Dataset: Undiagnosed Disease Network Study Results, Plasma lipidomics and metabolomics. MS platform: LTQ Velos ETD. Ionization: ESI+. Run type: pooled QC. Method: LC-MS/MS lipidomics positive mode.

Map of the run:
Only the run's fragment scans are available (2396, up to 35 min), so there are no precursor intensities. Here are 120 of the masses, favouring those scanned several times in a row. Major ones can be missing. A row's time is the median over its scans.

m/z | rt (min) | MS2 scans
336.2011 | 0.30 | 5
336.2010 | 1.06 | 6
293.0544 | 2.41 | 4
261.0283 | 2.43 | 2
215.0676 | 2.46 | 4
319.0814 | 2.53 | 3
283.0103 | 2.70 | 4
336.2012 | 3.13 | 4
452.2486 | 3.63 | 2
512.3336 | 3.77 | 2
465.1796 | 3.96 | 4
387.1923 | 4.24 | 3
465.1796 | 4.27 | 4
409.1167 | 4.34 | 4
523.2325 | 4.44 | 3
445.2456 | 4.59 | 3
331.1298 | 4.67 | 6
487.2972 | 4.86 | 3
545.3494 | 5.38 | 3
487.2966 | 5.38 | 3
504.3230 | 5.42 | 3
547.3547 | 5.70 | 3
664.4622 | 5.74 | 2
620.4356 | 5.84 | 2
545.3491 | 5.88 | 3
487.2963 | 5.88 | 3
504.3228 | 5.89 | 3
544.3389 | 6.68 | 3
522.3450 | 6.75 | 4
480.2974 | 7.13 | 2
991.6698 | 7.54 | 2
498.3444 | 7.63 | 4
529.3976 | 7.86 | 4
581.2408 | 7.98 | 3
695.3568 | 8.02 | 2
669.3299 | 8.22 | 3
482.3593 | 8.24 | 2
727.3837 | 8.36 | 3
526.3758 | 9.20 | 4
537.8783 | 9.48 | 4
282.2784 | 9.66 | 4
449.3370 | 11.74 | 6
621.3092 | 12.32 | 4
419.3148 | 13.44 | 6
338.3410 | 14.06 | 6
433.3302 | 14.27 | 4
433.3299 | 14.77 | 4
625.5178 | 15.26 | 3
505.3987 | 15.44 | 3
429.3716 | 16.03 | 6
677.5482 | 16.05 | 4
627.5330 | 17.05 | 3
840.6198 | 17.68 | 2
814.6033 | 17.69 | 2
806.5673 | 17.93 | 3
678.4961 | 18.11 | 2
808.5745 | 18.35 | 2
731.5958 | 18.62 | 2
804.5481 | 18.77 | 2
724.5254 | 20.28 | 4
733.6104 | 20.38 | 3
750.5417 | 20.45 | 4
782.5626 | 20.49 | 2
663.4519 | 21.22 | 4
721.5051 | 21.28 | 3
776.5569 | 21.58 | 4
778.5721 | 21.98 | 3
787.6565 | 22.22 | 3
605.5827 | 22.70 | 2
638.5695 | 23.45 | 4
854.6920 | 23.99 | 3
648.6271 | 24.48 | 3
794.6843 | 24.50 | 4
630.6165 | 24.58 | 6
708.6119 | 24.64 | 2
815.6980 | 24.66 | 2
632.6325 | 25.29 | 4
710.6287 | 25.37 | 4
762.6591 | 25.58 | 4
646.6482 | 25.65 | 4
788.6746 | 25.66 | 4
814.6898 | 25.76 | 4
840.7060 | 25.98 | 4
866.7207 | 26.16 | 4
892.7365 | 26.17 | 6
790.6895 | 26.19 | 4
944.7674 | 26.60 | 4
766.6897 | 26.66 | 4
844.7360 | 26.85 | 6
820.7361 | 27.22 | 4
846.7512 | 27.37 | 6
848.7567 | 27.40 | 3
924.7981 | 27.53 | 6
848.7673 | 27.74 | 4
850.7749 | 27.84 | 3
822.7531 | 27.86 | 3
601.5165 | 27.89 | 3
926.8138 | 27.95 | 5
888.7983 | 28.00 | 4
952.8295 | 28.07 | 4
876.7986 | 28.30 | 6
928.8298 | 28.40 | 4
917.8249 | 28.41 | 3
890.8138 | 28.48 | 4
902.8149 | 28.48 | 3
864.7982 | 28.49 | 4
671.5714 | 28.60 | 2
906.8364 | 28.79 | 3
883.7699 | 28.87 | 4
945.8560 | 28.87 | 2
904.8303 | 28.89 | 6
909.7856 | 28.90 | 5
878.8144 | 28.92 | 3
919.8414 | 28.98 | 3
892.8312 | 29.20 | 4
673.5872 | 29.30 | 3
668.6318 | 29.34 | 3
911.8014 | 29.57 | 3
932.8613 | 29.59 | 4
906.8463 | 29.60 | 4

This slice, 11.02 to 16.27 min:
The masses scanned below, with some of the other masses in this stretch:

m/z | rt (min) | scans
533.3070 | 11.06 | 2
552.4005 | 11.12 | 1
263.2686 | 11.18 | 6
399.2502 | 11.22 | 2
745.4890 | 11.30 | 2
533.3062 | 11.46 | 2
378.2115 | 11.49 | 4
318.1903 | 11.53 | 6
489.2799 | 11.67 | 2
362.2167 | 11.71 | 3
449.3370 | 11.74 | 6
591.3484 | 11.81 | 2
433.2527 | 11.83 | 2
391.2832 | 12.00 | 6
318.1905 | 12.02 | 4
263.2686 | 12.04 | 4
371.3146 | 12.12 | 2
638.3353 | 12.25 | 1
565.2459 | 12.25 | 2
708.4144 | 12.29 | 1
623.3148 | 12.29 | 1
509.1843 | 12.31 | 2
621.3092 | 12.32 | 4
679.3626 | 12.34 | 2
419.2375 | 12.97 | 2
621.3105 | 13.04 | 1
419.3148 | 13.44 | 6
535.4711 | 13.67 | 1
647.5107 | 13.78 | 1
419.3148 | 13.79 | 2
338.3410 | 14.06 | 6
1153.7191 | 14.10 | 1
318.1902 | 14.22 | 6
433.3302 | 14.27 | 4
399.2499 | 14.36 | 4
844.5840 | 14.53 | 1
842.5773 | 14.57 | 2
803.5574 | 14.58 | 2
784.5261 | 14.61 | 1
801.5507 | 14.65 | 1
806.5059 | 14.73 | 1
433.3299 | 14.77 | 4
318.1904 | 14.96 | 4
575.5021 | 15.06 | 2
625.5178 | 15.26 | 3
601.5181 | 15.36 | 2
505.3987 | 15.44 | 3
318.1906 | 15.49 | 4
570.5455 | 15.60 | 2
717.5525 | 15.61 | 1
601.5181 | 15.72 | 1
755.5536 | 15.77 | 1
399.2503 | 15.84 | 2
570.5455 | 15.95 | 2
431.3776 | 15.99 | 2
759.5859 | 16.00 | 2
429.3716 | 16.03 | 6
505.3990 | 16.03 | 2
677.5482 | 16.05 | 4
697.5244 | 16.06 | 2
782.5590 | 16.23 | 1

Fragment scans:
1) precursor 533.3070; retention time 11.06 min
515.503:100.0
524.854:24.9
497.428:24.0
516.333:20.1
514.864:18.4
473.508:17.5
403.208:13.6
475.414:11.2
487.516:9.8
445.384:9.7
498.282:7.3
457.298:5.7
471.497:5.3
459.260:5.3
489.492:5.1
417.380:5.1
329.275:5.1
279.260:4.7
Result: Tentative composition C28H46NaO8+. This scan alone may not settle the call.

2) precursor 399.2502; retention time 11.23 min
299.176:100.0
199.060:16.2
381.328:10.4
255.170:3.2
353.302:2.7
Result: Likely Tri(butoxyethyl)phosphate, CCCCOCCOP(=O)(OCCOCCCC)OCCOCCCC (C18H39O7P, [M+H]+). Estimated probability 0.85. Class: Organic phosphoric acids and derivatives. This scan alone may not settle the call.
Possible structures for C18H39O7P [M+H]+ (probability):
Tri(butoxyethyl)phosphate, CCCCOCCOP(=O)(OCCOCCCC)OCCOCCCC: 0.85
not listed: 0.15
Annotated peaks:
299.176 C16H28O3P+

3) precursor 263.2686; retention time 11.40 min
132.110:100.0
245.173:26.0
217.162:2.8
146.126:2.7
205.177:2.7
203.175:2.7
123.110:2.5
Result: Tentative composition C14H35N2O2+. This scan alone may not settle the call. Some main peaks are unassigned, so the spectrum may be mixed.

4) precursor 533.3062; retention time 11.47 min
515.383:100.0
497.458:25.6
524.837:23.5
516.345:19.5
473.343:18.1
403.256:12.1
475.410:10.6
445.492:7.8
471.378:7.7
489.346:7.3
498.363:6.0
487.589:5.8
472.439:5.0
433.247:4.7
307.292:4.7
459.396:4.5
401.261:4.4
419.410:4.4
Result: Tentative composition C28H46NaO8+. This scan alone may not settle the call.

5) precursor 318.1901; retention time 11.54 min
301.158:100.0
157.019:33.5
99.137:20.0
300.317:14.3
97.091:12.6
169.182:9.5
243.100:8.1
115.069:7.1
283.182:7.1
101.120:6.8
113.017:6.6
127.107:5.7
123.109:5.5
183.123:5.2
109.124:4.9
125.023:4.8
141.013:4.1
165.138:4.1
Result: Tentative composition C15H28NO6+. This scan alone may not settle the call. Some main peaks are unassigned, so the spectrum may be mixed.

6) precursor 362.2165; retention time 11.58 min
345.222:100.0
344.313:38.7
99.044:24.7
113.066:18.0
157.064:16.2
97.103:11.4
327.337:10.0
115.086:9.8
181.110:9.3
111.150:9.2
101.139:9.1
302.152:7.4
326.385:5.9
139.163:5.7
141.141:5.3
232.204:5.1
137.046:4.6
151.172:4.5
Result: Ion formula C17H32NO7+; adduct and structure open. This scan alone may not settle the call.

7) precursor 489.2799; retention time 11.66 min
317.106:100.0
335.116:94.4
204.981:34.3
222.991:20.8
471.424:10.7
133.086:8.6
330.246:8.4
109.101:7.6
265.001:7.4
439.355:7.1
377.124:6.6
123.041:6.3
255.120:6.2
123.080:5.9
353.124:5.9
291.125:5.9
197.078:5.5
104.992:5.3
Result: Fragments with one fitting formula: 133.086 C6H13O3+, 123.080 C8H11O+, 109.101 C8H13+.

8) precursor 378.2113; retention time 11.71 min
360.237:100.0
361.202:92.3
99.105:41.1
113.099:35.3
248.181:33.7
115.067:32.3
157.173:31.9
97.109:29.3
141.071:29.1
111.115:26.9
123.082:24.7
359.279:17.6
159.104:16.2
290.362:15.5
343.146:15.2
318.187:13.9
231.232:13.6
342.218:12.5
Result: Not annotated.

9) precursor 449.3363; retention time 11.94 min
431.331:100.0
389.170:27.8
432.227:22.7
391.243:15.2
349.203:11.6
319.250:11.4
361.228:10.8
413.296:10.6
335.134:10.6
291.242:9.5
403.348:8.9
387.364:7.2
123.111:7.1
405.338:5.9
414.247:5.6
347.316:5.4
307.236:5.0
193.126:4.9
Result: Tentative composition C26H45N2O4+.

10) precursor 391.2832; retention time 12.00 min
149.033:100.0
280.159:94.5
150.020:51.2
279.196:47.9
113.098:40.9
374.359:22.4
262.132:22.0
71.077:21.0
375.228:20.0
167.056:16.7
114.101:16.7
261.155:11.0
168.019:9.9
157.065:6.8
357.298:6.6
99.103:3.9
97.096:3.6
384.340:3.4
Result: Tentative composition C24H39O4+. Some main peaks are unassigned, so the spectrum may be mixed.

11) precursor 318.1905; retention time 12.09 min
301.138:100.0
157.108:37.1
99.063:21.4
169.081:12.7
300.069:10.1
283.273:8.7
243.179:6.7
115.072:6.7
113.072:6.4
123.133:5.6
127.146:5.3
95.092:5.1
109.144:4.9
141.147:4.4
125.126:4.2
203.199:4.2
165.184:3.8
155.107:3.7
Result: Ion formula C15H28NO6+; adduct and structure open. This scan alone may not settle the call. Some main peaks are unassigned, so the spectrum may be mixed.

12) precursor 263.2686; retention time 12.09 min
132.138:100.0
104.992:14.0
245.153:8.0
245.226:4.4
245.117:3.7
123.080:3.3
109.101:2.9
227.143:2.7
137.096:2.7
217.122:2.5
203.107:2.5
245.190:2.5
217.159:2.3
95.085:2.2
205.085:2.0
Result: Tentative composition C14H35N2O2+. Estimated probability 0.74.
Annotated peaks:
132.138 C7H18NO+ (C7H17NO lost)

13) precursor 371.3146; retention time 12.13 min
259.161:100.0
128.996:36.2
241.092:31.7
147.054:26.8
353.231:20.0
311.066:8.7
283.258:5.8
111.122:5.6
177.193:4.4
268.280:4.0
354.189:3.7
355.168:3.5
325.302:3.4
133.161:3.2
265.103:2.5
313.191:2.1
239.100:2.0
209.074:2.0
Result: Ion formula C22H43O4+; adduct and structure open. This scan alone may not settle the call. Some main peaks are unassigned, so the spectrum may be mixed.

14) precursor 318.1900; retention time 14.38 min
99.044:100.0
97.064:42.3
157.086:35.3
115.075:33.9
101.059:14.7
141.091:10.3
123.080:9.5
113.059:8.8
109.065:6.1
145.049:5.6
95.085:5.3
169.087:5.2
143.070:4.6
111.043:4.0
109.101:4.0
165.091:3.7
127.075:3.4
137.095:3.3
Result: C15H28NO6+; most likely C15H24O6 as [M+NH4]+. No structure assigned. Estimated probability 0.93.
Annotated peaks:
157.086 C8H13O3+ (C7H15NO3 lost)
145.049 C6H9O4+ (C9H19NO2 lost)
143.070 C7H11O3+ (C8H17NO3 lost)
141.091 C8H13O2+ (C7H15NO4 lost)
123.080 C8H11O+ (C7H17NO5 lost)
115.075 C6H11O2+
113.059 C6H9O2+
111.043 C6H7O2+
109.065 C7H9O+
101.059 C5H9O2+
99.044 C5H7O2+
97.064 C6H9O+
95.085 C7H11+

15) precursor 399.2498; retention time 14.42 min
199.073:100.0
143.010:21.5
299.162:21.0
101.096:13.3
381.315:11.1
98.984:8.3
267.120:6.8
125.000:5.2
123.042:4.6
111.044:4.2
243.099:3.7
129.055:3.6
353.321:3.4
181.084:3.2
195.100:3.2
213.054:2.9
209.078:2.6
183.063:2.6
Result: Formula C18H39O7P, ion [M+H]+. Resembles Tri(butoxyethyl)phosphate (CCCCOCCOP(=O)(OCCOCCCC)OCCOCCCC) but not peak for peak; possibly an isomer.
Annotated peaks:
299.162 C12H28O6P+ (C6H12O lost)
243.099 C8H20O6P+ (C10H20O lost)
199.073 C6H16O5P+
143.010 C2H8O5P+
125.000 C2H6O4P+
101.096 C6H13O+
98.984 H4O4P+

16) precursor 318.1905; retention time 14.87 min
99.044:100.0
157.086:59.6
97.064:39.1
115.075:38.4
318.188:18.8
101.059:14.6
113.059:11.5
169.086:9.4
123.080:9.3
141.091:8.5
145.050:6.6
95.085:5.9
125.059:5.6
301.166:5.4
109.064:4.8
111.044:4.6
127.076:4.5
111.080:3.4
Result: Ion formula C15H28NO6+; adduct and structure open. Estimated probability 0.99.
Annotated peaks:
318.188 C15H28NO6+ (precursor)
169.086 C9H13O3+ (C6H15NO3 lost)
157.086 C8H13O3+ (C7H15NO3 lost)
145.050 C6H9O4+ (C9H19NO2 lost)
141.091 C8H13O2+ (C7H15NO4 lost)
127.076 C7H11O2+ (C8H17NO4 lost)
125.059 C7H9O2+ (C8H19NO4 lost)
123.080 C8H11O+ (C7H17NO5 lost)
115.075 C6H11O2+
113.059 C6H9O2+
111.044 C6H7O2+
109.064 C7H9O+
101.059 C5H9O2+
99.044 C5H7O2+
97.064 C6H9O+
95.085 C7H11+

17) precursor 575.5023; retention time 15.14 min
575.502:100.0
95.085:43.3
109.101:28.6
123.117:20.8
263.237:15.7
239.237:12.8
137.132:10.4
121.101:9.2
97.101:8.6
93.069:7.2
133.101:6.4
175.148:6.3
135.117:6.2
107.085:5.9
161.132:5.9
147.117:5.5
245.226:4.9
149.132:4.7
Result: Ion formula C37H67O4+; adduct and structure open. Estimated probability 0.99. Class: Glycerolipids.
Annotated peaks:
575.502 C37H67O4+ (precursor)
263.237 C18H31O+
245.226 C18H29+
239.237 C16H31O+
175.148 C13H19+
161.132 C12H17+
149.132 C11H17+
147.117 C11H15+
137.132 C10H17+
135.117 C10H15+
133.101 C10H13+
123.117 C9H15+
121.101 C9H13+
109.101 C8H13+
107.085 C8H11+
97.101 C7H13+
95.085 C7H11+
93.069 C7H9+

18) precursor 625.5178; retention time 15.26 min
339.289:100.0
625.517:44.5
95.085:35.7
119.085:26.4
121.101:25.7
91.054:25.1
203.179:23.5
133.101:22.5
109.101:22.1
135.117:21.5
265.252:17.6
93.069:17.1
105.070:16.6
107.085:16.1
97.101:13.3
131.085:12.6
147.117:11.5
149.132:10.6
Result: C41H69O4+; most likely C41H70O5 as [M+H-H2O]+. No structure assigned. Estimated probability 0.98. Class: Glycerolipids.
Annotated peaks:
625.517 C41H69O4+ (precursor)
339.289 C21H39O3+
265.252 C18H33O+
203.179 C15H23+
149.132 C11H17+
147.117 C11H15+
135.117 C10H15+
133.101 C10H13+
131.085 C10H11+
121.101 C9H13+
119.085 C9H11+
109.101 C8H13+
107.085 C8H11+
105.070 C8H9+
97.101 C7H13+
95.085 C7H11+
93.069 C7H9+
91.054 C7H7+

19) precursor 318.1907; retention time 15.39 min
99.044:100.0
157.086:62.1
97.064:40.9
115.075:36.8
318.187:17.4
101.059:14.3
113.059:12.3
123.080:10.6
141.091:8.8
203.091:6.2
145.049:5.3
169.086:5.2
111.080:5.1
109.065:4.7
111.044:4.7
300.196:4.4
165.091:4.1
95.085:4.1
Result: Ion formula C15H28NO6+; adduct and structure open. Estimated probability 0.99.
Annotated peaks:
318.187 C15H28NO6+ (precursor)
203.091 C9H15O5+ (C6H13NO lost)
169.086 C9H13O3+ (C6H15NO3 lost)
165.091 C10H13O2+
157.086 C8H13O3+ (C7H15NO3 lost)
145.049 C6H9O4+ (C9H19NO2 lost)
141.091 C8H13O2+ (C7H15NO4 lost)
123.080 C8H11O+ (C7H17NO5 lost)
115.075 C6H11O2+
113.059 C6H9O2+
111.080 C7H11O+
111.044 C6H7O2+
109.065 C7H9O+
101.059 C5H9O2+
99.044 C5H7O2+
97.064 C6H9O+
95.085 C7H11+

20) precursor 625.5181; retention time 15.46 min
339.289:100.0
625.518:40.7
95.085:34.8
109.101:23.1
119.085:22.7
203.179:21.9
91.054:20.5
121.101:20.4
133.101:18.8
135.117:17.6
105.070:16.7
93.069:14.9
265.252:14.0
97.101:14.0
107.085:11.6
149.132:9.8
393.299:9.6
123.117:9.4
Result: C41H69O4+; most likely C41H70O5 as [M+H-H2O]+. No structure assigned. Estimated probability 0.98.
Annotated peaks:
625.518 C41H69O4+ (precursor)
393.299 C24H41O4+
339.289 C21H39O3+
265.252 C18H33O+
203.179 C15H23+
149.132 C11H17+
135.117 C10H15+
133.101 C10H13+
123.117 C9H15+
121.101 C9H13+
119.085 C9H11+
109.101 C8H13+
107.085 C8H11+
105.070 C8H9+
97.101 C7H13+
95.085 C7H11+
93.069 C7H9+
91.054 C7H7+

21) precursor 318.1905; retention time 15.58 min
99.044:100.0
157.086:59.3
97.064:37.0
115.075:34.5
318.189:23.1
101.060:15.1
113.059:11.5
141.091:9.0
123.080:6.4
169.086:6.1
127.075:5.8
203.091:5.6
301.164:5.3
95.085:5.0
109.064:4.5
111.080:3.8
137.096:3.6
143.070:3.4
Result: Ion formula C15H28NO6+; adduct and structure open. Estimated probability 0.98.
Annotated peaks:
318.189 C15H28NO6+ (precursor)
301.164 C15H25O6+ (NH3 lost)
203.091 C9H15O5+ (C6H13NO lost)
169.086 C9H13O3+ (C6H15NO3 lost)
157.086 C8H13O3+ (C7H15NO3 lost)
141.091 C8H13O2+ (C7H15NO4 lost)
127.075 C7H11O2+ (C8H17NO4 lost)
123.080 C8H11O+ (C7H17NO5 lost)
115.075 C6H11O2+
113.059 C6H9O2+
109.064 C7H9O+
101.060 C5H9O2+
99.044 C5H7O2+
97.064 C6H9O+
95.085 C7H11+

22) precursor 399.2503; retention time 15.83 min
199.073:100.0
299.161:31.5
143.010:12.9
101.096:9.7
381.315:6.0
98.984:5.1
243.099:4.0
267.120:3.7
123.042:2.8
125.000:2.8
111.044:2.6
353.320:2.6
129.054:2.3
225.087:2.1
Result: C18H39O7P, [M+H]+: Tri(butoxyethyl)phosphate or an isomer (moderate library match). CCCCOCCOP(=O)(OCCOCCCC)OCCOCCCC. Compound class: Organic acids and derivatives > Organic phosphoric acids and derivatives.
Annotated peaks:
299.161 C12H28O6P+ (C6H12O lost)
243.099 C8H20O6P+ (C10H20O lost)
225.087 C8H18O5P+ (C10H22O2 lost)
199.073 C6H16O5P+
143.010 C2H8O5P+
125.000 C2H6O4P+
101.096 C6H13O+
98.984 H4O4P+

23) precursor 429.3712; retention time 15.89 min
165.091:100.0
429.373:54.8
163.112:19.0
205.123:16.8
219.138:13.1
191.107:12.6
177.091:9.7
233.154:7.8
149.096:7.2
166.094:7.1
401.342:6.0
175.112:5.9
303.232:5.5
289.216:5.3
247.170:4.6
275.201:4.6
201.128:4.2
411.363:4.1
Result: Ion formula C29H49O2+; adduct and structure open. Estimated probability 0.98. Class: Prenol lipids.
Annotated peaks:
429.373 C29H49O2+ (precursor)
411.363 C29H47O+ (H2O lost)
401.342 C27H45O2+ (C2H4 lost)
303.232 C20H31O2+ (C9H18 lost)
289.216 C19H29O2+ (C10H20 lost)
275.201 C18H27O2+ (C11H22 lost)
247.170 C16H23O2+ (C13H26 lost)
233.154 C15H21O2+ (C14H28 lost)
219.138 C14H19O2+
205.123 C13H17O2+
201.128 C14H17O+
191.107 C12H15O2+
177.091 C11H13O2+
175.112 C12H15O+
165.091 C10H13O2+
163.112 C11H15O+
149.096 C10H13O+

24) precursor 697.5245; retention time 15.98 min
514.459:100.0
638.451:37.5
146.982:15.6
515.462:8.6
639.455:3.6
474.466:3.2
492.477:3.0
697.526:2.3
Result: Lipid SM 32:1;O2 (C37H75N2O6P, [M+Na]+); chains and positions are not fixed. Estimated probability 0.97.
Annotated peaks:
697.526 C37H75N2NaO6P+ (precursor)
638.451 C34H66NNaO6P+ (C3H9N lost)
146.982 C2H5NaO4P+

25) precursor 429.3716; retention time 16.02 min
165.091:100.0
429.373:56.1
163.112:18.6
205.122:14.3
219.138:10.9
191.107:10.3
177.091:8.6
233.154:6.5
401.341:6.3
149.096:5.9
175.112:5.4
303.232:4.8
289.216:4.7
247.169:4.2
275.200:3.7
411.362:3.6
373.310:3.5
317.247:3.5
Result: Ion formula C29H49O2+; adduct and structure open. Estimated probability 0.98. Class: Prenol lipids.
Annotated peaks:
429.373 C29H49O2+ (precursor)
401.341 C27H45O2+ (C2H4 lost)
303.232 C20H31O2+ (C9H18 lost)
289.216 C19H29O2+ (C10H20 lost)
247.169 C16H23O2+ (C13H26 lost)
233.154 C15H21O2+ (C14H28 lost)
219.138 C14H19O2+
205.122 C13H17O2+
191.107 C12H15O2+
177.091 C11H13O2+
175.112 C12H15O+
165.091 C10H13O2+
163.112 C11H15O+
149.096 C10H13O+

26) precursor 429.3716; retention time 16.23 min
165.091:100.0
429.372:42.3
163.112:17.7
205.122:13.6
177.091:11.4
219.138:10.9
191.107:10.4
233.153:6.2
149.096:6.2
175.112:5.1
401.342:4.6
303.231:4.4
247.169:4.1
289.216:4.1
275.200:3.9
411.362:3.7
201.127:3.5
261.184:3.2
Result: Ion formula C29H49O2+; adduct and structure open. Estimated probability 0.96. Class: Prenol lipids.
Annotated peaks:
429.372 C29H49O2+ (precursor)
401.342 C27H45O2+ (C2H4 lost)
303.231 C20H31O2+ (C9H18 lost)
289.216 C19H29O2+ (C10H20 lost)
247.169 C16H23O2+ (C13H26 lost)
233.153 C15H21O2+ (C14H28 lost)
219.138 C14H19O2+
205.122 C13H17O2+
191.107 C12H15O2+
177.091 C11H13O2+
175.112 C12H15O+
165.091 C10H13O2+
163.112 C11H15O+
149.096 C10H13O+

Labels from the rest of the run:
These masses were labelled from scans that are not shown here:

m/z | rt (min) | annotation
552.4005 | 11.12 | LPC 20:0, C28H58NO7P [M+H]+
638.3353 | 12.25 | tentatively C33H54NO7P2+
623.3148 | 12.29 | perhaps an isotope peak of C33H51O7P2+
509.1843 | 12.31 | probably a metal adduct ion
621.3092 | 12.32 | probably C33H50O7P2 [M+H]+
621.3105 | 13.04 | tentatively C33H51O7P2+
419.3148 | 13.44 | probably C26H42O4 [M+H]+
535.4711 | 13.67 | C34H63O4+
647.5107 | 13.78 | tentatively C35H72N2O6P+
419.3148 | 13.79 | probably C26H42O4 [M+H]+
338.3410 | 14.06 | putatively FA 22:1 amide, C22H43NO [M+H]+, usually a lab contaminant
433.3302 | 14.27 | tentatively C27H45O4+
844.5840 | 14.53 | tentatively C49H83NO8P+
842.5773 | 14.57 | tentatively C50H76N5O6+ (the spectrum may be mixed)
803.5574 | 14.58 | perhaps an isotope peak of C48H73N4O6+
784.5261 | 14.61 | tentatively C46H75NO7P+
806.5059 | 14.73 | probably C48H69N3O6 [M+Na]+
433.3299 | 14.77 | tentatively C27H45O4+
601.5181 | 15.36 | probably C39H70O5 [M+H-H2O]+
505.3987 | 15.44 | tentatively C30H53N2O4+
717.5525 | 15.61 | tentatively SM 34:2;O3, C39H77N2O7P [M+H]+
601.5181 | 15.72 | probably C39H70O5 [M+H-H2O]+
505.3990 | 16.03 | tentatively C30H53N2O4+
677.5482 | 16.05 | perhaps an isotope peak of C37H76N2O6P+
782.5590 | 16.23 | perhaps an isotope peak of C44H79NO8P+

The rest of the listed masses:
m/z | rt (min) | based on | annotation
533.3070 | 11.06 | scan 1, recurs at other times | tentatively C28H46NaO8+ (perhaps background, or a peak's tail)
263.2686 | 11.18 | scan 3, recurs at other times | tentatively C14H35N2O2+ (the spectrum may be mixed) (perhaps background, or a peak's tail)
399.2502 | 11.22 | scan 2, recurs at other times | likely Tri(butoxyethyl)phosphate, C18H39O7P [M+H]+, usually a lab contaminant (perhaps background, or a peak's tail)
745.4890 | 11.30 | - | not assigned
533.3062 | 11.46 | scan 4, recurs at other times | tentatively C28H46NaO8+ (perhaps background, or a peak's tail)
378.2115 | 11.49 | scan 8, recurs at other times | not assigned (perhaps background, or a peak's tail)
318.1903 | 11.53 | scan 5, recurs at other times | tentatively C15H28NO6+ (the spectrum may be mixed) (perhaps background, or a peak's tail)
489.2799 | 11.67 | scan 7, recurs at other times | not assigned (perhaps background, or a peak's tail)
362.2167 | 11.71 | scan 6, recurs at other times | probably C17H32NO7+ (perhaps background, or a peak's tail)
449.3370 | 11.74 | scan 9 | tentatively C26H45N2O4+
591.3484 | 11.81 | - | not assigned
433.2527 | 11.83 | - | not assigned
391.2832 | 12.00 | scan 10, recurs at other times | tentatively C24H39O4+ (the spectrum may be mixed) (perhaps background, or a peak's tail)
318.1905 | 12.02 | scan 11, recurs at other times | probably C15H28NO6+ (the spectrum may be mixed) (perhaps background, or a peak's tail)
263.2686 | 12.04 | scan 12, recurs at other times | tentatively C14H35N2O2+ (perhaps background, or a peak's tail)
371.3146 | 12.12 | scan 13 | probably C22H43O4+ (the spectrum may be mixed)
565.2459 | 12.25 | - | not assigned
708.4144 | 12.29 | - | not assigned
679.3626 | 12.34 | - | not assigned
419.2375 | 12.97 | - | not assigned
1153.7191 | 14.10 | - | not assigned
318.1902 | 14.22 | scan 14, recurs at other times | probably C15H24O6 [M+NH4]+ (perhaps background, or a peak's tail)
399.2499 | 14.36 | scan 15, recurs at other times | tentatively Tri(butoxyethyl)phosphate or an isomer, C18H39O7P [M+H]+, usually a lab contaminant (perhaps background, or a peak's tail)
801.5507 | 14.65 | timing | probably [M+NH4]+ of the molecule that gives 806.5059 (C48H69N3O6)
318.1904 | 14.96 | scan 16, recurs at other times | C15H28NO6+ (perhaps background, or a peak's tail)
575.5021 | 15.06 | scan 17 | C37H67O4+
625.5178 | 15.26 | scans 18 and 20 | probably C41H70O5 [M+H-H2O]+
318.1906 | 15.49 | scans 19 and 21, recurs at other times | C15H28NO6+ (perhaps background, or a peak's tail)
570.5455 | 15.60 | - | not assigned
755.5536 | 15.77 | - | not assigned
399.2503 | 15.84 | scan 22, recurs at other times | tentatively Tri(butoxyethyl)phosphate or an isomer, C18H39O7P [M+H]+, usually a lab contaminant (perhaps background, or a peak's tail)
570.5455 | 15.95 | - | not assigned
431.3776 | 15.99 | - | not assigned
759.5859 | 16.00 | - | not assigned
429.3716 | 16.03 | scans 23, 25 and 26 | C29H49O2+
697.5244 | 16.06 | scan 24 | SM 32:1;O2, C37H75N2O6P [M+Na]+

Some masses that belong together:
- At 14.73 min, 2 masses probably come from one molecule, C48H69N3O6: 806.5059 [M+Na]+ and 801.5507 [M+NH4]+.